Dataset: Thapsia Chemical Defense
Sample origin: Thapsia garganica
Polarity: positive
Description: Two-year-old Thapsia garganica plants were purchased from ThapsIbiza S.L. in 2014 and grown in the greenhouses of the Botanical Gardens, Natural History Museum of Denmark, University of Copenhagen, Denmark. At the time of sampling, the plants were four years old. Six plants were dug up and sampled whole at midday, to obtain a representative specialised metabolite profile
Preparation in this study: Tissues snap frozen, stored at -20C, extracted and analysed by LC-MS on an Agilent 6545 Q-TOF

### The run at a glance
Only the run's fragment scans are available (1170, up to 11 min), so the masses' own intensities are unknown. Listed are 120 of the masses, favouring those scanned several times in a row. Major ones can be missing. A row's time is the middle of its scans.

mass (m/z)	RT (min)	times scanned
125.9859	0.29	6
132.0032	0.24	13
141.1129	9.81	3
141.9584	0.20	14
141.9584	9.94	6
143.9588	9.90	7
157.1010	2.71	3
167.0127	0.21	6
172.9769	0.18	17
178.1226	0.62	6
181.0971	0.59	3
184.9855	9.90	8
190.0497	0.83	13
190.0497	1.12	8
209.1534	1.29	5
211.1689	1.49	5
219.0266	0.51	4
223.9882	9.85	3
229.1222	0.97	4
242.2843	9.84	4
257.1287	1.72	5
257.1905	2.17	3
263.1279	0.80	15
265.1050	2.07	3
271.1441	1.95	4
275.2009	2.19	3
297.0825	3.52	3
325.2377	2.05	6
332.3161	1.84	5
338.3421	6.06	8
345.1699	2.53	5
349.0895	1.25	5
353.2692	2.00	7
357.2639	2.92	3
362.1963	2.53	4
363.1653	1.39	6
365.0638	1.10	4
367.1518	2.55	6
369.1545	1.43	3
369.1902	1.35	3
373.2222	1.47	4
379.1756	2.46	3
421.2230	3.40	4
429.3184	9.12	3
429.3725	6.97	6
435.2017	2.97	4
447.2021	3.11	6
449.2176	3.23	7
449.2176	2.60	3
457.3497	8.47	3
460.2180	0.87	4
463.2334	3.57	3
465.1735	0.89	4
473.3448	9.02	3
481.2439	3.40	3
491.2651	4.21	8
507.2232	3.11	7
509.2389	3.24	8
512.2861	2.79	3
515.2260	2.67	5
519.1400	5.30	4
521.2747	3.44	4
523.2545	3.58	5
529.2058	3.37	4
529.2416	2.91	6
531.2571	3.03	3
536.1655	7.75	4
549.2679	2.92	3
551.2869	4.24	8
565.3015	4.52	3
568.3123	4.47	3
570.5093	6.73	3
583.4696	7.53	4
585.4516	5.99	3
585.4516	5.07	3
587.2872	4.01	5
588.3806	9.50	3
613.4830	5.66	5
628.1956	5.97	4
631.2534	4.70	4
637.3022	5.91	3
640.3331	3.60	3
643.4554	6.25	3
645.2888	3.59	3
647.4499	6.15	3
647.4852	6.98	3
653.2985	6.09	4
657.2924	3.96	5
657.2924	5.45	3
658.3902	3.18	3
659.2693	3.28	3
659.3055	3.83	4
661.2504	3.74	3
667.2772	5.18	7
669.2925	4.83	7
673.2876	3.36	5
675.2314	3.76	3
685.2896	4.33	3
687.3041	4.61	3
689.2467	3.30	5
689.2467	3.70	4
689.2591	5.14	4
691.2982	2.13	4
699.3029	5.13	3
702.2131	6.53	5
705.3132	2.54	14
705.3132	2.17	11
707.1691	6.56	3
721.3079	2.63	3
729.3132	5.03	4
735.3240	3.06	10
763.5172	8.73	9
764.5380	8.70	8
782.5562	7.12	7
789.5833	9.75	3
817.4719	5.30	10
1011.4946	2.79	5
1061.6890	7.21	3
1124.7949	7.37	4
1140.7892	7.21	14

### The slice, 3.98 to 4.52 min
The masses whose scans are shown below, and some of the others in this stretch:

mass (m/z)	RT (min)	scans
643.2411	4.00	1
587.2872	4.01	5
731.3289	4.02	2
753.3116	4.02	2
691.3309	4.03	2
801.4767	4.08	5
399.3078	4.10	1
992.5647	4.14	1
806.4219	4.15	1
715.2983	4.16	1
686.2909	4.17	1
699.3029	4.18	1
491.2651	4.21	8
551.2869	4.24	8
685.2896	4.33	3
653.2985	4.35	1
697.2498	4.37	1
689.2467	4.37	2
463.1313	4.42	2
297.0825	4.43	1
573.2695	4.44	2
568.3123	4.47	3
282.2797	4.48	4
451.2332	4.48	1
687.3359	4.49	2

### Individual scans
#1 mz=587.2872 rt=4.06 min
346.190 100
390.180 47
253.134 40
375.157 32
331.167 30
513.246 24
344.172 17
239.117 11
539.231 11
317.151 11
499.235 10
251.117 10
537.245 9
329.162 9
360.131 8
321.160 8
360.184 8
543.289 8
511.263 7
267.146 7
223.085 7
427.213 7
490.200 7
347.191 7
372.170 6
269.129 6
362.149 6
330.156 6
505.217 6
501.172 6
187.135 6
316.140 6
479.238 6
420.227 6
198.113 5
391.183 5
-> Likely formula C33H38N4O6 ([M+H]+, ion C33H39N4O6+). Class: Tetrapyrroles and derivatives.
Peak formulas, by exact mass: m/z 198.113 C10H16NO3+ | m/z 223.085 C14H11N2O+ | m/z 239.117 C15H15N2O+ | m/z 251.117 C16H15N2O+ | m/z 253.134 C16H17N2O+ | m/z 269.129 C16H17N2O2+ | m/z 321.160 C20H21N2O2+ | m/z 344.172 C19H24N2O4+• | m/z 346.190 C22H24N3O+ | m/z 362.149 C21H20N3O3+ | m/z 372.170 C23H22N3O2+ | m/z 390.180 C23H24N3O3+ | m/z 420.227 C25H30N3O3+ | m/z 479.238 C29H35O6+ | m/z 499.235 C29H31N4O4+ (C4H8O2 lost) | m/z 501.172 C27H25N4O6+ (C6H14 lost) | m/z 513.246 C30H33N4O4+ (C3H6O2 lost) | m/z 537.245 C32H33N4O4+ | m/z 539.231 C31H31N4O5+
Candidates for C33H38N4O6 [M+H]+, with the chance of each: CCC1=C(C)C(=Cc2[nH]c(C=C3N=C(C=C4NC(=O)C(C)=C4CC)C(C)=C3CCC(=O)O)c(CCC(=O)O)c2C)NC1=O (0.07) | CCC1=C(C)C(=O)NC1=CC1=NC(=Cc2[nH]c(C=C3NC(=O)C(C)=C3CC)c(C)c2CCC(=O)O)C(CCC(=O)O)=C1C (0.05) | something else (0.88)

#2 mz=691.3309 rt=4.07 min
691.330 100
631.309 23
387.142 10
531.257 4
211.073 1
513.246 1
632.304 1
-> Tentatively CC=C(C)C(=O)OC1C(C)=C2C(C1OC(=O)CCCCCCC)C(C)(OC(C)=O)CC(OC(=O)CCC)C(O)(C(C)(O)C(=O)O)C2O (C34H52O13, [M+Na]+).
Peak formulas, by exact mass: m/z 211.073 C12H12NaO2+ | m/z 691.330 C34H52NaO13+ (precursor)
Candidates for C34H52O13 [M+Na]+, with the chance of each: CC=C(C)C(=O)OC1C(C)=C2C(C1OC(=O)CCCCCCC)C(C)(OC(C)=O)CC(OC(=O)CCC)C(O)(C(C)(O)C(=O)O)C2O (0.64) | something else (0.36)

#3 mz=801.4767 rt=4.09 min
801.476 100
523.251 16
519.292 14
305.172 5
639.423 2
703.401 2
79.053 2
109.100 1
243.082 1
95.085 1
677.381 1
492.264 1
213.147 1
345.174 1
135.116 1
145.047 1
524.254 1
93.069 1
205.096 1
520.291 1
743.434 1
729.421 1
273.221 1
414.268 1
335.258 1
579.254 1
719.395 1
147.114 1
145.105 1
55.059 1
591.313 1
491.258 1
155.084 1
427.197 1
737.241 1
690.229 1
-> Ion formula probably C43H70NaO12+.
Peak formulas, by exact mass: m/z 79.053 C6H7+ | m/z 93.069 C7H9+ | m/z 95.085 C7H11+ | m/z 109.100 C8H13+ | m/z 135.116 C10H15+ | m/z 145.047 C4H10NaO4+ | m/z 243.082 C9H16NaO6+ | m/z 345.174 C13H29O10+ | m/z 639.423 C37H60NaO7+ | m/z 677.381 C35H58NaO11+ | m/z 801.476 C43H70NaO12+ (precursor)

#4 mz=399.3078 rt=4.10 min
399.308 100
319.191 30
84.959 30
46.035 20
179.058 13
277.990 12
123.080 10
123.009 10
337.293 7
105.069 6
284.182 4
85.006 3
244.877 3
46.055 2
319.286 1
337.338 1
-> Ion formula probably C21H44NaO5+. This ion alone may not settle the call. Some main peaks are unassigned, so the spectrum may be mixed.

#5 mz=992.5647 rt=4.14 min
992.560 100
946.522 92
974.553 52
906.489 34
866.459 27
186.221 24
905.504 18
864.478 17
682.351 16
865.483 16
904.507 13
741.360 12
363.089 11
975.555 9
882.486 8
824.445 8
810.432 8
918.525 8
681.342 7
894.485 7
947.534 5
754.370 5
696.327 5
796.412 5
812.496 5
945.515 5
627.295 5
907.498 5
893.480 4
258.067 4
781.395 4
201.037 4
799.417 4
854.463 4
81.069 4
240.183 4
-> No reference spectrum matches. No confident formula. Mass differences fit H2O to 974.553, C2H6O to 946.522.

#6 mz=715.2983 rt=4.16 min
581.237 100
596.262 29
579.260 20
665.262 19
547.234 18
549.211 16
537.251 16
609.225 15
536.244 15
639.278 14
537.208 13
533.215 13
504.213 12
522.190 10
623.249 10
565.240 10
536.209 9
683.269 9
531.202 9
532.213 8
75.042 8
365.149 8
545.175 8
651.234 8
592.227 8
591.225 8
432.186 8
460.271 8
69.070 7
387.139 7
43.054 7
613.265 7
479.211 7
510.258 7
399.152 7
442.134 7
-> Likely formula C38H42N4O10 ([M+H]+, ion C38H43N4O10+). A better scan would help confirm this.
Peak formulas, by exact mass: m/z 43.054 C3H7+ | m/z 69.070 C5H9+ | m/z 365.149 C21H21N2O4+ | m/z 432.186 C19H30NO10+ | m/z 479.211 C22H31N4O8+ | m/z 510.258 C28H36N3O6+ | m/z 522.190 C32H28NO6+ | m/z 531.202 C31H31O8+ | m/z 592.227 C31H34N3O9+ | m/z 609.225 C35H33N2O8+ | m/z 613.265 C34H37N4O7+ | m/z 623.249 C35H35N4O7+ (C3H8O3 lost) | m/z 639.278 C36H39N4O7+ (C2H4O3 lost) | m/z 651.234 C37H35N2O9+ | m/z 665.262 C37H37N4O8+ | m/z 683.269 C37H39N4O9+ (CH4O lost)
Candidates for C38H42N4O10 [M+H]+, with the chance of each: COC(=O)CCc1c(C)c2cc3nc(cc4nc(cc5[nH]c(cc1[nH]2)c(CCC(=O)OC)c5C)C(C)(CC(=O)OC)C4=O)C(C)(CC(=O)OC)C3=O (0.10) | COC(=O)CCc1c(CC(=O)OC)c2cc3nc(cc4nc(cc5[nH]c(cc1[nH]2)c(CCC(=O)OC)c5CC(=O)OC)C(C)(C)C4=O)C(C)(C)C3=O (0.03) | COC(=O)CCc1c(CC(=O)OC)c2cc3nc(cc4nc(cc5[nH]c(cc1[nH]2)c(CCC(=O)OC)c5CC(=O)OC)C(C)(C)C4=O)C(=O)C3(C)C (0.03) | something else (0.84)

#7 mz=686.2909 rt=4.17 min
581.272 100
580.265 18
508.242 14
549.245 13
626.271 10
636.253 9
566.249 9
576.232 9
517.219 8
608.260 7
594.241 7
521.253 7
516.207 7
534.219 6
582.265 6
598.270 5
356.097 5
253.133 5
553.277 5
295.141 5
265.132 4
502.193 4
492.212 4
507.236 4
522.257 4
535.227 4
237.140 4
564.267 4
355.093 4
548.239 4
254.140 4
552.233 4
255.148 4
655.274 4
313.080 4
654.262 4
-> Ion formula probably C37H41N4O9+. What was isolated is the M+1 isotope of that ion.

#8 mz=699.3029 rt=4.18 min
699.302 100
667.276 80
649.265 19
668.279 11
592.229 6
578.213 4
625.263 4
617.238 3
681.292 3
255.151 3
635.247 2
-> Likely formula C38H42N4O9 ([M+H]+, ion C38H43N4O9+). Class: Tetrapyrroles and derivatives.
Peak formulas, by exact mass: m/z 617.238 C36H33N4O6+ | m/z 625.263 C35H37N4O7+ (C3H6O2 lost) | m/z 649.265 C37H37N4O7+ | m/z 667.276 C37H39N4O8+ (CH4O lost) | m/z 699.302 C38H43N4O9+ (precursor)
Candidates for C38H42N4O9 [M+H]+, with the chance of each: COC(=O)CCC1=C(CC(=O)OC)c2cc3[nH]c(cc4nc(cc5[nH]c(cc1n2)c(CCC(=O)OC)c5CC(=O)OC)C(C)(C)C4=O)c(C)c3C (0.11) | COC(=O)CCC1=C(CC(=O)OC)c2cc3[nH]c(cc4nc(cc5[nH]c(cc1n2)c(CCC(=O)OC)c5CC(=O)OC)C(=O)C4(C)C)c(C)c3C (0.07) | something else (0.82)

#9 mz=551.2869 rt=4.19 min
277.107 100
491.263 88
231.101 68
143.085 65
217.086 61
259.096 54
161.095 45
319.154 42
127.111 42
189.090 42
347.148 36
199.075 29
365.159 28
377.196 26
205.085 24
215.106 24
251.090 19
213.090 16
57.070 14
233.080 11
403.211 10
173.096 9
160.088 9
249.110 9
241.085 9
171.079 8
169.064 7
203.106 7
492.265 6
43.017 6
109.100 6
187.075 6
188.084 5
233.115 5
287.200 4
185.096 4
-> Ion formula probably C29H43O10+.
Peak formulas, by exact mass: m/z 43.017 C2H3O+ | m/z 57.070 C4H9+ | m/z 109.100 C8H13+ | m/z 127.111 C8H15O+ | m/z 143.085 C11H11+ | m/z 161.095 C11H13O+ | m/z 169.064 C12H9O+ | m/z 171.079 C12H11O+ | m/z 173.096 C12H13O+ | m/z 187.075 C12H11O2+ | m/z 189.090 C12H13O2+ | m/z 199.075 C13H11O2+ | m/z 203.106 C13H15O2+ | m/z 205.085 C12H13O3+ | m/z 213.090 C14H13O2+ | m/z 215.106 C14H15O2+ | m/z 217.086 C13H13O3+ | m/z 231.101 C14H15O3+ | m/z 233.080 C13H13O4+ | m/z 233.115 C14H17O3+ | m/z 241.085 C15H13O3+ | m/z 249.110 C14H17O4+ | m/z 251.090 C13H15O5+ | m/z 259.096 C15H15O4+ | m/z 277.107 C15H17O5+ | m/z 287.200 C19H27O2+ | m/z 319.154 C18H23O5+ | m/z 347.148 C19H23O6+ | m/z 365.159 C19H25O7+ | m/z 377.196 C21H29O6+ | m/z 403.211 C23H31O6+ | m/z 491.263 C27H39O8+ (C2H4O2 lost)

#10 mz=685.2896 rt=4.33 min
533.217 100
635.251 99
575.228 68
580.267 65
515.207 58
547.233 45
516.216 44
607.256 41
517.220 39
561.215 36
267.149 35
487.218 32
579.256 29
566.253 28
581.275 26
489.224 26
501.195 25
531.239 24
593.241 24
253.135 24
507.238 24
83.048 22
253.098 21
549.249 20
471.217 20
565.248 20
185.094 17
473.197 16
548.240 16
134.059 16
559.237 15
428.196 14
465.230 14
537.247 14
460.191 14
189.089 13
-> Likely formula C37H40N4O9 ([M+H]+, ion C37H41N4O9+). A better scan would help confirm this.
Peak formulas, by exact mass: m/z 83.048 C5H7O+ | m/z 134.059 C8H8NO+ | m/z 253.098 C15H13N2O2+ | m/z 253.135 C16H17N2O+ | m/z 267.149 C17H19N2O+ | m/z 428.196 C26H26N3O3+ | m/z 460.191 C31H26NO3+ | m/z 501.195 C24H29N4O8+ | m/z 515.207 C31H31O7+ | m/z 516.216 C34H30NO4+ | m/z 561.215 C35H31NO6+• | m/z 565.248 C35H35NO6+• | m/z 593.241 C34H33N4O6+ (C3H8O3 lost) | m/z 607.256 C35H35N4O6+ (C2H6O3 lost) | m/z 635.251 C36H35N4O7+

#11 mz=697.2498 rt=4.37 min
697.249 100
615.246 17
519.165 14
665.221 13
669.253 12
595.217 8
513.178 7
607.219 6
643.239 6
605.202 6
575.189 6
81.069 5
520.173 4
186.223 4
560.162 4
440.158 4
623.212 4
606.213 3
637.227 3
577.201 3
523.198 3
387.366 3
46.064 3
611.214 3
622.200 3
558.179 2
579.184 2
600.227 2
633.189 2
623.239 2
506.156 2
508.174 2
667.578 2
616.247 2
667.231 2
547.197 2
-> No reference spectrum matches. No confident formula. Mass differences fit CO to 669.253, CH4O to 665.221, C2H4O2 to 637.227. Fragments with one fitting formula: 46.064 C2H8N+.

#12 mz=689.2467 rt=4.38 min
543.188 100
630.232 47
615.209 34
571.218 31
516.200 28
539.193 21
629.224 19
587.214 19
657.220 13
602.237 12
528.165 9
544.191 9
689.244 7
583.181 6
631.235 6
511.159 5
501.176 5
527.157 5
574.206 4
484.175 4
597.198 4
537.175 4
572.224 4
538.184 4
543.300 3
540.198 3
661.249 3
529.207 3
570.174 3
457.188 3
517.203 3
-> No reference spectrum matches. Tentative formulas, best first: C34H41O15+, score 0.20; C38H38N2NaO9+, score 0.15. Mass differences fit CH4O to 657.220, C2H4O2 to 629.224, C6H10O4 to 543.188.

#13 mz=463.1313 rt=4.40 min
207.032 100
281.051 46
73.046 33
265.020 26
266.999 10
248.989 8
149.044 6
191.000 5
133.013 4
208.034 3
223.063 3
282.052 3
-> Reads as siloxane background ion.

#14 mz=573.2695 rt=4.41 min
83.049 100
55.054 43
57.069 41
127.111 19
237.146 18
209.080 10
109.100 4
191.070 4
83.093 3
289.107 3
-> [M+Na]+ of C29H42O10, probably Neohelmanthicin B, CC=C(C)C(=O)OC(c1cc(OC)c2c(c1)OCO2)C(C)OC(=O)C(C)(O)C(C)OC(=O)CCCCCCC.
Peak formulas, by exact mass: m/z 55.054 C4H7+ | m/z 57.069 C4H9+ | m/z 83.049 C5H7O+ from *C(=O)C(C)=CC | m/z 109.100 C8H13+ | m/z 127.111 C8H15O+ from *C(=O)CCCCCCC | m/z 191.070 C11H11O3+ | m/z 209.080 C11H13O4+
Candidates for C29H42O10 [M+Na]+, with the chance of each: Neohelmanthicin B, CC=C(C)C(=O)OC(c1cc(OC)c2c(c1)OCO2)C(C)OC(=O)C(C)(O)C(C)OC(=O)CCCCCCC (0.77) | something else (0.23)

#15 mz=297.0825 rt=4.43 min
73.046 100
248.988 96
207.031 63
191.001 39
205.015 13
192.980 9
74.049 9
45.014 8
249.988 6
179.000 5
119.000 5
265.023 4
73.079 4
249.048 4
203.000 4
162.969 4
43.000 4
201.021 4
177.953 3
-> Reads as siloxane background ion.

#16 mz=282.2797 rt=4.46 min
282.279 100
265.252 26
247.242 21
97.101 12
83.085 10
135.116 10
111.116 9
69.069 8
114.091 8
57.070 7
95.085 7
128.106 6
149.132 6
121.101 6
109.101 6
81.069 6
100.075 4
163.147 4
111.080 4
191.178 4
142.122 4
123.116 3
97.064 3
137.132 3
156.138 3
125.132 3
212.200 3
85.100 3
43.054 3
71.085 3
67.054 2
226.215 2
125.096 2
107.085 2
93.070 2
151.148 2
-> [M+H]+ of FA 18:1 amide, C18H35NO; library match, given at the level the spectrum supports. The chain is known only by its carbons and double bonds. Class: fatty acid amide.
Peak formulas, by exact mass: m/z 57.070 C4H9+ | m/z 67.054 C5H7+ | m/z 69.069 C5H9+ | m/z 71.085 C5H11+ | m/z 81.069 C6H9+ | m/z 83.085 C6H11+ | m/z 85.100 C6H13+ | m/z 93.070 C7H9+ | m/z 95.085 C7H11+ | m/z 97.064 C6H9O+ | m/z 97.101 C7H13+ | m/z 100.075 C5H10NO+ | m/z 107.085 C8H11+ | m/z 109.101 C8H13+ | m/z 111.080 C7H11O+ | m/z 111.116 C8H15+ | m/z 114.091 C6H12NO+ | m/z 121.101 C9H13+ | m/z 123.116 C9H15+ | m/z 125.096 C8H13O+ | m/z 125.132 C9H17+ | m/z 128.106 C7H14NO+ | m/z 135.116 C10H15+ | m/z 137.132 C10H17+ | m/z 142.122 C8H16NO+ | m/z 149.132 C11H17+ | m/z 151.148 C11H19+ | m/z 156.138 C9H18NO+ | m/z 247.242 C18H31+ (H2O + NH3 lost) | m/z 265.252 C18H33O+ (NH3 lost) | m/z 282.279 C18H36NO+ (precursor)

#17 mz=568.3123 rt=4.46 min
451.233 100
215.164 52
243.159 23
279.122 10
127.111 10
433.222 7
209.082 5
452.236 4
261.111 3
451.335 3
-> Elutes with scan 14, and together they fit one molecule, C29H42O10, as [M+Na]+ there and [M+NH4]+ here. That would make the ion C29H46NO10+.
Peak formulas, by exact mass: m/z 127.111 C8H15O+ | m/z 209.082 C11H13O4+ | m/z 215.164 C12H23O3+ | m/z 243.159 C13H23O4+ | m/z 279.122 C15H19O5+ | m/z 433.222 C24H33O7+ | m/z 451.233 C24H35O8+
Candidates for C29H42O10 [M+NH4]+, with the chance of each: Neohelmanthicin B, CC=C(C)C(=O)OC(c1cc(OC)c2c(c1)OCO2)C(C)OC(=O)C(C)(O)C(C)OC(=O)CCCCCCC (0.39) | something else (0.61)

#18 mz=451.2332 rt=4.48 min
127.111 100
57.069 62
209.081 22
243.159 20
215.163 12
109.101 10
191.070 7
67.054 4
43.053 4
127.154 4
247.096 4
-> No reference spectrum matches. Tentative formulas, best first: C24H35O8+, score 0.77; C23H36N2O5P+, score 0.12; C25H31N4O4+, score 0.08. Top candidate: [M+H]+ of C24H34O8. Assuming C24H35O8+: assigned ions: 243.159 C13H23O4+, 215.163 C12H23O3+, 209.081 C11H13O4+, 191.070 C11H11O3+, 127.111 C8H15O+, 109.101 C8H13+, 67.054 C5H7+, 57.069 C4H9+.

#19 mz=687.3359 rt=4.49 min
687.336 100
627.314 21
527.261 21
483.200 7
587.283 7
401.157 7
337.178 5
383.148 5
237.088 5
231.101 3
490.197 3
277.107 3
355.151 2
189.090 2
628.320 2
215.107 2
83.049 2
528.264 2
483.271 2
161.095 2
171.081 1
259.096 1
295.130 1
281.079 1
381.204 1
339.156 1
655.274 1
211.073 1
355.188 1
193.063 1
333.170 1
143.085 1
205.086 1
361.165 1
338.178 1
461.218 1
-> Tentatively CC=C(C)C(=O)OC1C(C)=C2C(C1OC(=O)CCCCCCC)C(C)(OC(C)=O)CC(OC(=O)C(C)CC)C1(O)C2OC(=O)C1(C)O or a related isomer (C35H52O12, [M+Na]+). Class: Carboxylic acids and derivatives.
Peak formulas, by exact mass: m/z 83.049 C5H7O+ | m/z 161.095 C11H13O+ | m/z 171.081 C12H11O+ | m/z 189.090 C12H13O2+ | m/z 211.073 C12H12NaO2+ | m/z 215.107 C14H15O2+ | m/z 231.101 C14H15O3+ | m/z 237.088 C14H14NaO2+ | m/z 259.096 C15H15O4+ | m/z 277.107 C15H17O5+ | m/z 295.130 C17H20NaO3+ | m/z 333.170 C19H25O5+ | m/z 483.200 C25H32NaO8+ | m/z 687.336 C35H52NaO12+ (precursor)
Candidates for C35H52O12 [M+Na]+, with the chance of each: CC=C(C)C(=O)OC1C(C)=C2C(C1OC(=O)CCCCCCC)C(C)(OC(C)=O)CC(OC(=O)C(C)CC)C1(O)C2OC(=O)C1(C)O (0.22) | CC=C(C)C(=O)OC1C(C)=C2C(C1OC(=O)CCCC(C)CC)C(C)(OC(C)=O)CC(OC(=O)C(C)CC)C1(O)C2OC(=O)C1(C)O (0.07) | CC=C(C)C(=O)OC1C(C)=C2C(C1OC(=O)CCCCC(C)C)C(C)(OC(C)=O)CC(OC(=O)C(C)CC)C1(O)C2OC(=O)C1(C)O (0.03) | something else (0.68)

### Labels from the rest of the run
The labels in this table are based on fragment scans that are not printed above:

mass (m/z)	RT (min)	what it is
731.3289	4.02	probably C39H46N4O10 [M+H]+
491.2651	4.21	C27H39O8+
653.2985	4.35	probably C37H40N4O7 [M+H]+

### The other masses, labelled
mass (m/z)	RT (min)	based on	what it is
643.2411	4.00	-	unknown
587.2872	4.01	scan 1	probably C33H38N4O6 [M+H]+
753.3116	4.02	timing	probably [M+Na]+ of the molecule that gives 731.3289 (C39H46N4O10)
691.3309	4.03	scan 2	tentatively CC=C(C)C(=O)OC1C(C)=C2C(C1OC(=O)CCCCCCC)C(C)(OC(C)=O)CC(OC(=O)CCC)C(O)(C(C)(O)C(=O)O)C2O, C34H52O13 [M+Na]+
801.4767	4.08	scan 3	tentatively C43H70NaO12+
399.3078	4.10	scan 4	tentatively C21H44NaO5+ (the spectrum may be mixed)
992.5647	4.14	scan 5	unknown
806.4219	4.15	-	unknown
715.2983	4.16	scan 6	probably C38H42N4O10 [M+H]+
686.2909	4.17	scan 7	perhaps an isotope peak of C37H41N4O9+
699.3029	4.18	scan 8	probably C38H42N4O9 [M+H]+
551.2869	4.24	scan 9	tentatively C29H43O10+
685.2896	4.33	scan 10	probably C37H40N4O9 [M+H]+
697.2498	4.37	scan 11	unknown
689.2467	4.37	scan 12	unknown
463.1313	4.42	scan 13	probably a siloxane background ion
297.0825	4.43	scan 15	probably a siloxane background ion
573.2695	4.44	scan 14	likely Neohelmanthicin B, C29H42O10 [M+Na]+
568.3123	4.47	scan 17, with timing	probably [M+NH4]+ of the molecule that gives 573.2695 (likely Neohelmanthicin B)
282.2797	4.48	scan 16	putatively FA 18:1 amide, C18H35NO [M+H]+, usually a lab contaminant
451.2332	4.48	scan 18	unknown
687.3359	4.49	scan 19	tentatively CC=C(C)C(=O)OC1C(C)=C2C(C1OC(=O)CCCCCCC)C(C)(OC(C)=O)CC(OC(=O)C(C)CC)C1(O)C2OC(=O)C1(C)O or an isomer, C35H52O12 [M+Na]+

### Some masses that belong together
- At 4.02 min, 2 masses probably come from one molecule, C39H46N4O10: 731.3289 [M+H]+ and 753.3116 [M+Na]+.
- At 4.44 min, 2 masses probably come from one molecule, likely Neohelmanthicin B (C29H42O10): 573.2695 [M+Na]+ and 568.3123 [M+NH4]+.